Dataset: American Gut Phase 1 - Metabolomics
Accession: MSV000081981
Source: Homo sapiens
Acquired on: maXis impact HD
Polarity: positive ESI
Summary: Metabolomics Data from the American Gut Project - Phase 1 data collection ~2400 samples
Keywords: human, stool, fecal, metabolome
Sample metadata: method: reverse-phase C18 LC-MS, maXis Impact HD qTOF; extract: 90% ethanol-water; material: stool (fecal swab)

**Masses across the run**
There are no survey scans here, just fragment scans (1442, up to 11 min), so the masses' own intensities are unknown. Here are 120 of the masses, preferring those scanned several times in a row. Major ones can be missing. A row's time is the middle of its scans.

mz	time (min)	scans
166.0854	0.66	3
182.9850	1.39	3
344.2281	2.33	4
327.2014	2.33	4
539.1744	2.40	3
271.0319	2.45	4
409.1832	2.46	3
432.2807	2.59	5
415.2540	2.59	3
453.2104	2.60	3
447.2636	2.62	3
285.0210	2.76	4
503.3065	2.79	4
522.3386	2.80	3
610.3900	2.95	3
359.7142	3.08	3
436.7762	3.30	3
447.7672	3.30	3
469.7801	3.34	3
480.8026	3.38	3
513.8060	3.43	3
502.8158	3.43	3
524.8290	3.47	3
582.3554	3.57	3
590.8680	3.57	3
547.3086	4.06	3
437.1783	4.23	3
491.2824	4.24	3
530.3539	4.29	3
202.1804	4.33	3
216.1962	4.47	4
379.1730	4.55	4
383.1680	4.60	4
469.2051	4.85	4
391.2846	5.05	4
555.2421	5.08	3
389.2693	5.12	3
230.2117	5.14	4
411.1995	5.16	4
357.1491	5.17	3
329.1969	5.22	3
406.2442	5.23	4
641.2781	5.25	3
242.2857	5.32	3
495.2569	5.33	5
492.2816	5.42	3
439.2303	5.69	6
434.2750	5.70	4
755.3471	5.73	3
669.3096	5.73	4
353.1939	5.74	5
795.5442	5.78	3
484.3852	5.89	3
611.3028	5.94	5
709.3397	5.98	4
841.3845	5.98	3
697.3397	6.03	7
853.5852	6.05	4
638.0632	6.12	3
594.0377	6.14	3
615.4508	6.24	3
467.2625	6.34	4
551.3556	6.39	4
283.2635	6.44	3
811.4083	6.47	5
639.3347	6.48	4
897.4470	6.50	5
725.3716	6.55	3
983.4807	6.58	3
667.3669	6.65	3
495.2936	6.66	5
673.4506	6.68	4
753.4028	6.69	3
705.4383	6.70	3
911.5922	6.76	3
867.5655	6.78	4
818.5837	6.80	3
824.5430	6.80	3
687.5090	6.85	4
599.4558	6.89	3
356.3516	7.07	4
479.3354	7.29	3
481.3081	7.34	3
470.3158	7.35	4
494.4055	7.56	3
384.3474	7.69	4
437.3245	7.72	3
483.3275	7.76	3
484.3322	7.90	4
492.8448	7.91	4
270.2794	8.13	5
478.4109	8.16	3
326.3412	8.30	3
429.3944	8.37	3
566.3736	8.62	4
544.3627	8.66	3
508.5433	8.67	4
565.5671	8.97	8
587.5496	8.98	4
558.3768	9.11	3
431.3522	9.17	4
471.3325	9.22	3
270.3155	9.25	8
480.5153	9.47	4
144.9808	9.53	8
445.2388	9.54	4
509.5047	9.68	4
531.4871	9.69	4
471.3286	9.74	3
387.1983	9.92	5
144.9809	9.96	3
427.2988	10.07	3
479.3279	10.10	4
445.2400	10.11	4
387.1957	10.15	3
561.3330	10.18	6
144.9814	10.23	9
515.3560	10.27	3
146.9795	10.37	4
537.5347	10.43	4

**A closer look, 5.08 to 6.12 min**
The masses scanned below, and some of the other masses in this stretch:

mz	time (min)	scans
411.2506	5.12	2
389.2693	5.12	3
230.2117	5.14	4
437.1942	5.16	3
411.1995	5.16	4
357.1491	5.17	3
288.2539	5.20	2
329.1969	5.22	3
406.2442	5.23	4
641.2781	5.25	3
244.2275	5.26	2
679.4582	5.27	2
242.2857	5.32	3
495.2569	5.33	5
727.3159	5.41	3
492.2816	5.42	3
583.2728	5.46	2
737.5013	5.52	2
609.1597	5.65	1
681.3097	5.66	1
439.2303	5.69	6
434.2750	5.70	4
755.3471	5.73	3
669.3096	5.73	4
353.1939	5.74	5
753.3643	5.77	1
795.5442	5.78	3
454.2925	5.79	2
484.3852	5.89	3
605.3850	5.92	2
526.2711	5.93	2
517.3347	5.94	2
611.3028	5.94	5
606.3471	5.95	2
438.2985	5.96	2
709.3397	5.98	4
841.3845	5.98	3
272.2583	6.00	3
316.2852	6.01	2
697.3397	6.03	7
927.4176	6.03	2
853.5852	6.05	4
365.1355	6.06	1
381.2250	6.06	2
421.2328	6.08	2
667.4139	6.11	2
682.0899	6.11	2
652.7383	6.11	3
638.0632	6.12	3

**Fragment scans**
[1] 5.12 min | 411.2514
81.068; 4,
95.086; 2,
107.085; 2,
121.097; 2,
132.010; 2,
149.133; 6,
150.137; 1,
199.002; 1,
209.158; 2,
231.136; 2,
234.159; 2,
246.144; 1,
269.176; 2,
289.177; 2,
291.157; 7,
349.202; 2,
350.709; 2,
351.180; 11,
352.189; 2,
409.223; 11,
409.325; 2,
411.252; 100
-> Tentative composition C24H36NaO4+. This scan alone may not settle the call.

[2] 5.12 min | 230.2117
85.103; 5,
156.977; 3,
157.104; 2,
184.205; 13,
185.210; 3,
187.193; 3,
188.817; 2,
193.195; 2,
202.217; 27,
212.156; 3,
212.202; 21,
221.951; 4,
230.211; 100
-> Ion C13H28NO2+, likely [M+H]+ of C13H27NO2; structure open.
Fragment ions:
230.211: C13H28NO2+ (precursor)
212.202: C13H26NO+ (H2O lost)
202.217: C12H28NO+ (CO lost)
184.205: C12H26N+ (CH2O2 lost)

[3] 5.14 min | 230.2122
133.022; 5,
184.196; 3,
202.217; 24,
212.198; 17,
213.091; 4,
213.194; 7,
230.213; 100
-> The ion is C13H28NO2+. This scan alone may not settle the call.

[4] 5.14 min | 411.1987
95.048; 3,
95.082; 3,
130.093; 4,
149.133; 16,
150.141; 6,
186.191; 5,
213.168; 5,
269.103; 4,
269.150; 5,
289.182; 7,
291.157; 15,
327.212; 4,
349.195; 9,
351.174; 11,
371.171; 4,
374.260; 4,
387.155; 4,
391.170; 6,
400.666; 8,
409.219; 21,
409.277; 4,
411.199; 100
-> Tentative composition C19H32NaO8+.

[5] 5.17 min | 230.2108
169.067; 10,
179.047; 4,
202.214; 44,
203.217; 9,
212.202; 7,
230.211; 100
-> Tentative composition C13H28NO2+.

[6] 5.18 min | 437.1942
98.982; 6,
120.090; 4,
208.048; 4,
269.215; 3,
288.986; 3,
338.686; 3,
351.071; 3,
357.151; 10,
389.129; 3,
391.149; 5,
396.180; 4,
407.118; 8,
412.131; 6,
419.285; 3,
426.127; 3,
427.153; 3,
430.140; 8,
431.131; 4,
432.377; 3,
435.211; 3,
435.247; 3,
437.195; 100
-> Tentative composition C24H30NaO6+. This scan alone may not settle the call.

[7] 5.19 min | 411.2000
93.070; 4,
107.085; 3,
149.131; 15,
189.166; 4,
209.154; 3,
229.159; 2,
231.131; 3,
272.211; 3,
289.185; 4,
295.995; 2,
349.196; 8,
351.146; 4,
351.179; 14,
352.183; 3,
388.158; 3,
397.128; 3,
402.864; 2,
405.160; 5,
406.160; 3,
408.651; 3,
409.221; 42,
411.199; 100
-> Ion C19H32NaO8+, likely [M+Na]+ of C19H32O8; structure open.

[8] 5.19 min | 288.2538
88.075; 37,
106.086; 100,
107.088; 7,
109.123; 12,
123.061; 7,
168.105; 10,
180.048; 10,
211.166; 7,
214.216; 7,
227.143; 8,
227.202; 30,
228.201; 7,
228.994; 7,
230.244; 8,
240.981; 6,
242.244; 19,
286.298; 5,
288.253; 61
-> [M+H]+ of C16H33NO3; a weak lead is Lauryl diethanolamide, CCCCCCCCCCCC(=O)N(CCO)CCO or something close to it. This scan alone may not settle the call.
Possible structures for C16H33NO3 [M+H]+ (probability):
Lauryl diethanolamide, CCCCCCCCCCCC(=O)N(CCO)CCO, p=0.39
not listed, p=0.61
Fragment ions:
288.253: C16H34NO3+ (precursor)
214.216: C13H28NO+ (C3H6O2 lost)
106.086: C4H12NO2+ (C12H22O lost)
88.075: C4H10NO+

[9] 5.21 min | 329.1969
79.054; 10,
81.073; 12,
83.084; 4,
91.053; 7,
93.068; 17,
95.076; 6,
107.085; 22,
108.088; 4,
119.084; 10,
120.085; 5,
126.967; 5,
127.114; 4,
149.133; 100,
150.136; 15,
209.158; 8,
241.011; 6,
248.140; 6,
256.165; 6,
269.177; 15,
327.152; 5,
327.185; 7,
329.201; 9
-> Ion C17H29O6+, likely [M+H]+ of C17H28O6; structure open. This scan alone may not settle the call.
Fragment ions:
149.133: C11H17+ (C6H12O6 lost)
119.084: C9H11+
107.085: C8H11+
91.053: C7H7+
79.054: C6H7+

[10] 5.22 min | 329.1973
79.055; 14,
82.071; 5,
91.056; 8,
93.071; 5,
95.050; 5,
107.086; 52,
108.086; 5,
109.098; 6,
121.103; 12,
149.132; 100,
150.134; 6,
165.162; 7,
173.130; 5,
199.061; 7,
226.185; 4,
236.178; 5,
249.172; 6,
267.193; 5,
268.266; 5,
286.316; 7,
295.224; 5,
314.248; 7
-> The ion is C17H29O6+. This scan alone may not settle the call.
Fragment ions:
199.061: C9H11O5+ (C8H18O lost)
149.132: C11H17+ (C6H12O6 lost)
107.086: C8H11+
95.050: C6H7O+
93.071: C7H9+

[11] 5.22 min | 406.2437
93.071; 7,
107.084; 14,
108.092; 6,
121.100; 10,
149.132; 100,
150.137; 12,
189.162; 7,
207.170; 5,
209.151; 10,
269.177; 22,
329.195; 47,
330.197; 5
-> Appears at about the same time as scan 7, and together they fit one molecule, C19H32O8, as [M+Na]+ there and [M+NH4]+ here. So this ion is probably C19H36NO8+.
Fragment ions:
329.195: C17H29O6+ (C2H7NO2 lost)
269.177: C18H23NO+•
149.132: C11H17+
107.084: C8H11+

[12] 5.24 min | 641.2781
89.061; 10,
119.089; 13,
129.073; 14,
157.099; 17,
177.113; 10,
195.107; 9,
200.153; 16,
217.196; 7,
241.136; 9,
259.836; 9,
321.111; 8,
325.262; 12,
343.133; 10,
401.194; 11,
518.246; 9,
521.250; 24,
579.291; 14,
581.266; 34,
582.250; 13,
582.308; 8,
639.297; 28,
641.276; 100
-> Tentative composition C29H46NaO14+. This scan alone may not settle the call.

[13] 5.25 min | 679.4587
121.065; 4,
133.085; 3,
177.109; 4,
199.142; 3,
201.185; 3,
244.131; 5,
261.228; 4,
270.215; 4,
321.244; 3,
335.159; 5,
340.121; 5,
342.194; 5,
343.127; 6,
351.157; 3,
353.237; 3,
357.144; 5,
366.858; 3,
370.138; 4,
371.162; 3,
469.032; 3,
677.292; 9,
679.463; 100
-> Tentative composition C33H68NaO12+. Another ion of the same compound would help confirm this.

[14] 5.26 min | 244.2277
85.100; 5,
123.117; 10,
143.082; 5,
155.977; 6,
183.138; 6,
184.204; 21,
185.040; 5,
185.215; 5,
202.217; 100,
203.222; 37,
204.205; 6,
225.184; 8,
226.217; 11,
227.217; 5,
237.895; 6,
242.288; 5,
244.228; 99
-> Ion C14H30NO2+, likely [M+H]+ of C14H29NO2; structure open. This scan alone may not settle the call.
Fragment ions:
244.228: C14H30NO2+ (precursor)
226.217: C14H28NO+ (H2O lost)
202.217: C12H28NO+ (C2H2O lost)
123.117: C9H15+

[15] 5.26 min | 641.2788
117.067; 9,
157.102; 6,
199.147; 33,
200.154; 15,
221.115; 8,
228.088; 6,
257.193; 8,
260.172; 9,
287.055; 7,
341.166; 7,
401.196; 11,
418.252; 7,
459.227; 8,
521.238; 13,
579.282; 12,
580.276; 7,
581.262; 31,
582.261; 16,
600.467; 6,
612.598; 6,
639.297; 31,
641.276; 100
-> Tentative composition C29H46NaO14+. This scan alone may not settle the call.

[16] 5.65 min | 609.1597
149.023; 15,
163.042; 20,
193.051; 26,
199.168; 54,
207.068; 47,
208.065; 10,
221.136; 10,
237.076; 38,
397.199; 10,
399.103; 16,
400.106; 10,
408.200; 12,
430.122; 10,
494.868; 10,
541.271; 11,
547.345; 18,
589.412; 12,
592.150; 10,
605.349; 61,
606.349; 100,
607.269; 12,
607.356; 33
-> The ion is C31H29O13+. This scan alone may not settle the call. Some main peaks are unassigned, so the spectrum may be mixed.

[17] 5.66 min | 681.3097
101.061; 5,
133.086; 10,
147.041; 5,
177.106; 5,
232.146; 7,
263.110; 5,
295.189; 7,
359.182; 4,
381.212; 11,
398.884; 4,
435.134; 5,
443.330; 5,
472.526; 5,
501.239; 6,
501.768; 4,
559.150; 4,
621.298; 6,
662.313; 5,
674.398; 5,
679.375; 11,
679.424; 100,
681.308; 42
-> Tentative composition C32H50NaO14+. This scan alone may not settle the call. Some main peaks are unassigned, so the spectrum may be mixed.

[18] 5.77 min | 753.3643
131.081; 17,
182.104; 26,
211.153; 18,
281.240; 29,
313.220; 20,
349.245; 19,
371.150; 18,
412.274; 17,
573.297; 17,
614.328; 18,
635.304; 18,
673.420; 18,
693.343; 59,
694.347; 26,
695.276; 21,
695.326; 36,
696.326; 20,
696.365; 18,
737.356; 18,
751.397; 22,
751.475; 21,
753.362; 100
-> Tentative composition C36H58NaO15+. This scan alone may not settle the call.

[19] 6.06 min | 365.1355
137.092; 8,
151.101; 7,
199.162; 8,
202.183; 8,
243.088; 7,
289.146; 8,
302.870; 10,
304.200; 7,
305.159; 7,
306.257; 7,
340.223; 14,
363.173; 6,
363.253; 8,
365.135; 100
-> Tentative composition C20H22NaO5+. This scan alone may not settle the call.

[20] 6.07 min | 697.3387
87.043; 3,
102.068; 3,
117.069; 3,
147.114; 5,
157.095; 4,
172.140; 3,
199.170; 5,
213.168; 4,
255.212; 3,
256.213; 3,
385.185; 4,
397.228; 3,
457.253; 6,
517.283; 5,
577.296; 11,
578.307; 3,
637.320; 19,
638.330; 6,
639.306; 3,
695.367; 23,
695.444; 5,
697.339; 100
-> Tentative composition C33H54NaO14+. This scan alone may not settle the call.
Fragment ions:
697.339: C33H54NaO14+ (precursor)
638.330: C33H50O12+•
577.296: C29H46NaO10+ (C4H8O4 lost)
517.283: C22H45O13+ (C11H9NaO lost)
457.253: C25H38NaO6+
385.185: C19H29O8+
199.170: C12H23O2+
117.069: C9H9+
87.043: C4H7O2+

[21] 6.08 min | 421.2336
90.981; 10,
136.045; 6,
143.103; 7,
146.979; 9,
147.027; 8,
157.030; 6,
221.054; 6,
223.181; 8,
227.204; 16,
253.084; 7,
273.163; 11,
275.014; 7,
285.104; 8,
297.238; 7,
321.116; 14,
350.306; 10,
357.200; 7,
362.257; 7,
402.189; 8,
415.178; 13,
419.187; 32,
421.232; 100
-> Tentative composition C18H39NaO7P+.

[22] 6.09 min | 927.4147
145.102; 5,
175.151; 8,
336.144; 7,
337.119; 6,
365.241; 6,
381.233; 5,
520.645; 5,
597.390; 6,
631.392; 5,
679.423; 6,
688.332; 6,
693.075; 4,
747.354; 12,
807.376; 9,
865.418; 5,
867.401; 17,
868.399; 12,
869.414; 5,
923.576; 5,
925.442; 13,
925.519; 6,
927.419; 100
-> Tentative composition C43H68NaO20+. This scan alone may not settle the call.

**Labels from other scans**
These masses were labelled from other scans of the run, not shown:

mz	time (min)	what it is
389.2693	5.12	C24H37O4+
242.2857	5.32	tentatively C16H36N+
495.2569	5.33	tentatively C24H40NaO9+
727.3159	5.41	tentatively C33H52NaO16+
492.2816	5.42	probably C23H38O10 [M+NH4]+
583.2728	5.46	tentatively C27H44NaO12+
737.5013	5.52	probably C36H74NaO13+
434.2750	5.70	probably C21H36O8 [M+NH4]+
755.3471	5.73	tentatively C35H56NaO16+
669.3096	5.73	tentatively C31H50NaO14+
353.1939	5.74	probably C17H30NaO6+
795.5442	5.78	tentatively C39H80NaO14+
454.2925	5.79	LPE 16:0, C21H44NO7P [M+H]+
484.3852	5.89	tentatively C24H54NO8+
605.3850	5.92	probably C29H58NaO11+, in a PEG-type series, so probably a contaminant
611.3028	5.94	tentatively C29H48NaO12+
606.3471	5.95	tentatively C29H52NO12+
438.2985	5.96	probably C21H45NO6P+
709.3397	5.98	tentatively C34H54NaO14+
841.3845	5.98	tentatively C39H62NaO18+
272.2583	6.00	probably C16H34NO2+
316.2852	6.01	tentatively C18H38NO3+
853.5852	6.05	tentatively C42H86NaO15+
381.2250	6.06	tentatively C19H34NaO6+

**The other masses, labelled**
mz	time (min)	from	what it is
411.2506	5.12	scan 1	tentatively C24H36NaO4+
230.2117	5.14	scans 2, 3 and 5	probably C13H27NO2 [M+H]+
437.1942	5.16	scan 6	tentatively C24H30NaO6+
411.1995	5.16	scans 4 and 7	probably C19H32O8 [M+Na]+
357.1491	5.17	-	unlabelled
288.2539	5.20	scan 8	tentatively Lauryl diethanolamide or an isomer, C16H33NO3 [M+H]+, usually a lab contaminant
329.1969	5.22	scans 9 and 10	probably C17H28O6 [M+H]+
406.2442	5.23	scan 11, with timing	probably [M+NH4]+ of the molecule that gives 411.1995 (C19H32O8)
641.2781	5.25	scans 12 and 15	tentatively C29H46NaO14+
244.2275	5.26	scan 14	probably C14H29NO2 [M+H]+
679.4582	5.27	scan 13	tentatively C33H68NaO12+
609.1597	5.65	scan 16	probably C31H29O13+ (the spectrum may be mixed)
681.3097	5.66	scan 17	tentatively C32H50NaO14+ (the spectrum may be mixed)
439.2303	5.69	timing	probably [M+Na]+ of the molecule that gives 434.2750 (C21H36O8)
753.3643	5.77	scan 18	tentatively C36H58NaO15+
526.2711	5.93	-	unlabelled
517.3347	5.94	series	probably a PEG-type polymer or detergent, in a series with steps of C2H4O
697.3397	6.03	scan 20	tentatively C33H54NaO14+
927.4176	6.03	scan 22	tentatively C43H68NaO20+
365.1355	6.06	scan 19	tentatively C20H22NaO5+
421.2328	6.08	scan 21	tentatively C18H39NaO7P+
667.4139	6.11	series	probably a PEG-type polymer or detergent, in a series with steps of C2H4O
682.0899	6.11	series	probably a PEG-type polymer or detergent, in a series with steps of C2H4O
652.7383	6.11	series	probably a PEG-type polymer or detergent, in a series with steps of C2H4O
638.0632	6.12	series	probably a PEG-type polymer or detergent, in a series with steps of C2H4O

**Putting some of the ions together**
- At 5.16 min, 2 masses probably come from one molecule, C19H32O8: 411.1995 [M+Na]+ and 406.2442 [M+NH4]+.
- At 5.70 min, 2 masses probably come from one molecule, C21H36O8: 434.2750 [M+NH4]+ and 439.2303 [M+Na]+.